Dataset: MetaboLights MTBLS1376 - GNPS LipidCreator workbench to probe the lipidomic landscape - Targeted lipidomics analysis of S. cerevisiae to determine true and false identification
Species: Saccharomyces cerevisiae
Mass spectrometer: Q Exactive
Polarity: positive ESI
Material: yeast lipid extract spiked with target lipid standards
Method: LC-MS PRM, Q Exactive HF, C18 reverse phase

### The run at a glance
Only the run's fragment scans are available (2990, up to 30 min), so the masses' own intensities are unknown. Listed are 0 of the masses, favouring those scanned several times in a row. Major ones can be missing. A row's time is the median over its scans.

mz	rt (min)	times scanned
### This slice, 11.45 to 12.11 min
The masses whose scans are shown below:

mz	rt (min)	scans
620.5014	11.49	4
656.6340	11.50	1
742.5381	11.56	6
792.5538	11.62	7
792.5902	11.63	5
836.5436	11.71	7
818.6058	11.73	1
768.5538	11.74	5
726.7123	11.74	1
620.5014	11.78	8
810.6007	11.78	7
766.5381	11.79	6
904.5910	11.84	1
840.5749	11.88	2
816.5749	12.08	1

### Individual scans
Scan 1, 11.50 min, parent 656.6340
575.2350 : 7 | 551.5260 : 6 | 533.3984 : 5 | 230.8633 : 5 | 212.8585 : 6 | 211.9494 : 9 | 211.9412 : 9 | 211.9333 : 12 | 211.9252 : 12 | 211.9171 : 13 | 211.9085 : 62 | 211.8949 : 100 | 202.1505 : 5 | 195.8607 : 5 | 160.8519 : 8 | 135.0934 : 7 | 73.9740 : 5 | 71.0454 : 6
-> Reads as inorganic or metal-containing ion.

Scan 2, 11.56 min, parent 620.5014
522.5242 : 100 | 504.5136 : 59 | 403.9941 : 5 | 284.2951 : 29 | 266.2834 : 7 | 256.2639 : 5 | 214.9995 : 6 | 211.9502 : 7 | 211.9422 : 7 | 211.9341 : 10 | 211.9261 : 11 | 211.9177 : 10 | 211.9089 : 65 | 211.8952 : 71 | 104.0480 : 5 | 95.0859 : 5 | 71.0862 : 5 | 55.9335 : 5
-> Tentatively the lipid CerP 34:0;O2 (C34H70NO6P, [M+H]+).

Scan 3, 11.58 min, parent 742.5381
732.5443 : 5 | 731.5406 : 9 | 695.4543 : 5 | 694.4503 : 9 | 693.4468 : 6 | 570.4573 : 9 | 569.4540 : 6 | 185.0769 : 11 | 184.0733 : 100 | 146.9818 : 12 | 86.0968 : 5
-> Tentative composition C41H77NO8P+.
Fragment ions:
m/z 569.4540 C30H66O7P+
m/z 184.0733 C5H15NO4P+
m/z 86.0968 C5H12N+

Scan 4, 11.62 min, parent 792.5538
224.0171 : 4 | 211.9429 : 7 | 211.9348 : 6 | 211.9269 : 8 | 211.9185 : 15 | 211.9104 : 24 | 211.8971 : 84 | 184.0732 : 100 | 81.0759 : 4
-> Tentative composition C45H79NO8P+. This scan alone may not settle the call. Some main peaks are unassigned, so the spectrum may be mixed.

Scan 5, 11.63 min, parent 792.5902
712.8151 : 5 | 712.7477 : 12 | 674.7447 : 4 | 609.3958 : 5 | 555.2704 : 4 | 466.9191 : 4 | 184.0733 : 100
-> Level 3: PC O-38:6 | C46H82NO7P | [M+H]+.
Fragment ions:
m/z 184.0733 C5H15NO4P+

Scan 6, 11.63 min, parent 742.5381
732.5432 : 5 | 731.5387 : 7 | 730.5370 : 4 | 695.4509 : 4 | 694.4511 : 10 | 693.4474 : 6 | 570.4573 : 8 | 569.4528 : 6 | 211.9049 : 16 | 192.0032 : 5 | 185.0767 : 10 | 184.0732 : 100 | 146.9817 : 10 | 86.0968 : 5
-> Tentative composition C41H77NO8P+.
Fragment ions:
m/z 184.0732 C5H15NO4P+
m/z 86.0968 C5H12N+

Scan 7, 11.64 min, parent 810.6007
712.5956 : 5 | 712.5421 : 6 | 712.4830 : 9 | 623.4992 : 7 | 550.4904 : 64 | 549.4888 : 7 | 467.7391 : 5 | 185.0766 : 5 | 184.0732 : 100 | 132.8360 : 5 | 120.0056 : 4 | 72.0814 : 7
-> Level 3: PC 38:4 | C46H84NO8P | [M+H]+.
Fragment ions:
m/z 712.5421 C44H75NO4P+
m/z 549.4888 C35H65O4+
m/z 184.0732 C5H15NO4P+
m/z 72.0814 C4H10N+

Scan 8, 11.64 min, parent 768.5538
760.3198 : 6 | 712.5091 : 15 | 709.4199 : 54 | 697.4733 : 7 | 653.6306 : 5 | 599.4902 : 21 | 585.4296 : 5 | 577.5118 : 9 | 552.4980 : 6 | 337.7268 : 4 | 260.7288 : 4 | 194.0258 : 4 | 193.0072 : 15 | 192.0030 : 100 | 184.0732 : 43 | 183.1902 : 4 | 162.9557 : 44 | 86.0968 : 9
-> Tentative composition C43H79NO8P+.

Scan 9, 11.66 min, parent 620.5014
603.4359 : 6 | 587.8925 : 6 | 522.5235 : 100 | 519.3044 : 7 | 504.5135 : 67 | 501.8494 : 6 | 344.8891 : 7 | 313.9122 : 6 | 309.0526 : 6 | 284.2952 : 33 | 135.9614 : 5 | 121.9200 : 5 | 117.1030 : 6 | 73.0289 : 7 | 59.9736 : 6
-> Tentatively the lipid CerP 34:0;O2 (C34H70NO6P, [M+H]+). This scan alone may not settle the call.
Fragment ions:
m/z 522.5235 C34H68NO2+
m/z 284.2952 C18H38NO+
m/z 73.0289 C3H5O2+

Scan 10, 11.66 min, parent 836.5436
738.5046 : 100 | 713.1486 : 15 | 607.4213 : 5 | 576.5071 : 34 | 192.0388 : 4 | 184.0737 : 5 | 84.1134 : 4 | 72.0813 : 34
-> Tentative composition C46H79NO10P+.

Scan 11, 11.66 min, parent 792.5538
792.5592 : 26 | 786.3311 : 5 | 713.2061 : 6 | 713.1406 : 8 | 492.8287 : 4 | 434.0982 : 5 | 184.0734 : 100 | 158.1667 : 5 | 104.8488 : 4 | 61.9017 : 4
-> The ion is C45H79NO8P+.
Fragment ions:
m/z 792.5592 C45H79NO8P+ (precursor)
m/z 184.0734 C5H15NO4P+

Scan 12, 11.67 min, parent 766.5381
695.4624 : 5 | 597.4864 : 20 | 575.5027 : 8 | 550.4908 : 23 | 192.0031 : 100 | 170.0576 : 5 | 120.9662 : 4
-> Tentative composition C43H77NO8P+.
Fragment ions:
m/z 597.4864 C32H70O7P+
m/z 575.5027 C37H67O4+
m/z 170.0576 C4H13NO4P+

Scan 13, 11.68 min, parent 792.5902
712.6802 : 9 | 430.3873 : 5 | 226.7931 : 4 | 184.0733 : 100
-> [M+H]+ of PC O-38:6, C46H82NO7P (rule-based lipid annotation). Sum composition; the individual chains are not resolved.
Fragment ions:
m/z 184.0733 C5H15NO4P+

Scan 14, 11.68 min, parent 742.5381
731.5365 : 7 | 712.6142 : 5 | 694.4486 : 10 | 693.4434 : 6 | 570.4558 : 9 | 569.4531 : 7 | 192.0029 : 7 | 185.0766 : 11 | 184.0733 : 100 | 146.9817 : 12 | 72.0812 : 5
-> Tentative composition C41H77NO8P+.
Fragment ions:
m/z 569.4531 C30H66O7P+
m/z 184.0733 C5H15NO4P+
m/z 72.0812 C4H10N+

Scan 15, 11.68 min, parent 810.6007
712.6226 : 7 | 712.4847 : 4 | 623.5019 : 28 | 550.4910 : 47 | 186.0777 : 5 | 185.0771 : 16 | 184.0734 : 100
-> Fragments are those of a phosphatidylcholine. Mass fits PC 38:4, C46H84NO8P, as [M+H]+. Only the total of carbons and double bonds is known.
Fragment ions:
m/z 623.5019 C34H72O7P+
m/z 184.0734 C5H15NO4P+

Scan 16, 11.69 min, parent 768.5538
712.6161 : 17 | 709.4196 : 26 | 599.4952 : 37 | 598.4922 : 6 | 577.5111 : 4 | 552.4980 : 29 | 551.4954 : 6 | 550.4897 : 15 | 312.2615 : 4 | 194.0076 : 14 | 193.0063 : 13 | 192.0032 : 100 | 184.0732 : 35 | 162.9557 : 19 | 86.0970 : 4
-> Tentative composition C43H79NO8P+.
Fragment ions:
m/z 552.4980 C34H66NO4+
m/z 184.0732 C5H15NO4P+
m/z 86.0970 C5H12N+

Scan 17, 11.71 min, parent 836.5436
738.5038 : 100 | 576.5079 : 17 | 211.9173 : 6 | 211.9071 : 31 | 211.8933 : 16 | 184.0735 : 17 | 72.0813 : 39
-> Tentative composition C46H79NO10P+. This scan alone may not settle the call.

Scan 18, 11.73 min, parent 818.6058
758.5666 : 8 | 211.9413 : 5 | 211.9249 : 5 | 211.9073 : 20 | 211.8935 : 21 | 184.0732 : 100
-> Lipid: PC O-40:7 (C48H84NO7P, [M+H]+). Only the total of carbons and double bonds is known.
Fragment ions:
m/z 184.0732 C5H15NO4P+

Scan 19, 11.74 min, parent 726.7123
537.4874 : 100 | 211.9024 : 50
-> Tentative composition C49H92NO2+.

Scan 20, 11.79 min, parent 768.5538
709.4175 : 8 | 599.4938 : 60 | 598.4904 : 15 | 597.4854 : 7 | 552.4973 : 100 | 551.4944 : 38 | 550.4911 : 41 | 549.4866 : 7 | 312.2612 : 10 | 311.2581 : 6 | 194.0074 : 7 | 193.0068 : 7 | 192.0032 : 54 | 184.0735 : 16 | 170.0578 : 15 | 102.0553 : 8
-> Tentative composition C43H79NO8P+.

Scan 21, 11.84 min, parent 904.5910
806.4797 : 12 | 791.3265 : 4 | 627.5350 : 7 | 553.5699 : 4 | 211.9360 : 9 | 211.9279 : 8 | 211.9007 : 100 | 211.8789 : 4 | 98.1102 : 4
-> Tentative composition C47H87NO13P+. Some main peaks are unassigned, so the spectrum may be mixed.

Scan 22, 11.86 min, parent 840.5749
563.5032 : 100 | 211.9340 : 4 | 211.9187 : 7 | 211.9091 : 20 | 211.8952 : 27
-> Tentative composition C46H83NO10P+.
Fragment ions:
m/z 563.5032 C36H67O4+

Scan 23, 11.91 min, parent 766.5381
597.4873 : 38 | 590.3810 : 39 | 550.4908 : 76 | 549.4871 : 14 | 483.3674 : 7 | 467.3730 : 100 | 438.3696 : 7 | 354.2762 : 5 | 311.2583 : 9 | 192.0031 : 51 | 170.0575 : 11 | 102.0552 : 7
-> C43H77NO8P+; most likely C43H76NO8P as [M+H]+. No structure assigned.
Fragment ions:
m/z 590.3810 C30H57NO8P+
m/z 549.4871 C35H65O4+
m/z 467.3730 C28H51O5+
m/z 354.2762 C17H41NO4P+
m/z 311.2583 C19H35O3+
m/z 170.0575 C4H13NO4P+
m/z 102.0552 C4H8NO2+
Chance of each structure for C43H76NO8P [M+H]+:
CCC=CCC=CCC=CCC=CCC=CCCCC(=O)OC(COC(=O)CCCCCCCCCCCCCCC)COP(=O)(O)OCCN(C)C 4%
CCCCCC=CCC=CCC=CCC=CCCCC(=O)OCC(COP(=O)(O)OCCN(C)C)OC(=O)CCCCCCCC=CCCCCCC 3%
CCC=CCC=CCC=CCC=CCCCCC(=O)OC(COC(=O)CCCCCCCC=CCCCCCCCC)COP(=O)(O)OCCN(C)C 3%
other 90%

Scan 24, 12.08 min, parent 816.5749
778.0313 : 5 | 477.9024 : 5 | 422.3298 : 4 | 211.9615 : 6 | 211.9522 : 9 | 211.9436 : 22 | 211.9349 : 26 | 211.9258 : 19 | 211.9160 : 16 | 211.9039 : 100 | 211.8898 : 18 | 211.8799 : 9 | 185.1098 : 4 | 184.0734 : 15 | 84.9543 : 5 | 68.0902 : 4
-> Tentative composition C44H83NO10P+. This spectrum alone may not be enough to confirm it. Some main peaks are unassigned, so the spectrum may be mixed.

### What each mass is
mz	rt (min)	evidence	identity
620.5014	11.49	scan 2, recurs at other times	tentatively CerP 34:0;O2, C34H70NO6P [M+H]+ (perhaps background, or a peak's tail)
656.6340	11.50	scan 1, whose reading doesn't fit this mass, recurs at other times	unassigned (perhaps background, or a peak's tail)
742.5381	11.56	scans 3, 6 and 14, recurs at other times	tentatively C41H77NO8P+ (perhaps background, or a peak's tail)
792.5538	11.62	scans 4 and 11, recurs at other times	tentatively C45H79NO8P+ (the spectrum may be mixed) (perhaps background, or a peak's tail)
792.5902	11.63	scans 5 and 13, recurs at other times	PC O-38:6, C46H82NO7P [M+H]+ (perhaps background, or a peak's tail)
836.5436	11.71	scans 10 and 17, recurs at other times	tentatively C46H79NO10P+ (perhaps background, or a peak's tail)
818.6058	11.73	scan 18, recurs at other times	PC O-40:7, C48H84NO7P [M+H]+ (perhaps background, or a peak's tail)
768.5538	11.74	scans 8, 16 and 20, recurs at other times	tentatively C43H79NO8P+ (perhaps background, or a peak's tail)
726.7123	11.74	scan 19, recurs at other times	tentatively C49H92NO2+ (perhaps background, or a peak's tail)
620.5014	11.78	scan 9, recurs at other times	tentatively CerP 34:0;O2, C34H70NO6P [M+H]+ (perhaps background, or a peak's tail)
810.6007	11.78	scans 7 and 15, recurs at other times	PC 38:4, C46H84NO8P [M+H]+ (perhaps background, or a peak's tail)
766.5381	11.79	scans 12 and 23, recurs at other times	probably C43H76NO8P [M+H]+ (perhaps background, or a peak's tail)
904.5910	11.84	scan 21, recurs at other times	tentatively C47H87NO13P+ (the spectrum may be mixed) (perhaps background, or a peak's tail)
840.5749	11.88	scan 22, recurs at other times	tentatively C46H83NO10P+ (perhaps background, or a peak's tail)
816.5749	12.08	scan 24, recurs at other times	tentatively C44H83NO10P+ (the spectrum may be mixed) (perhaps background, or a peak's tail)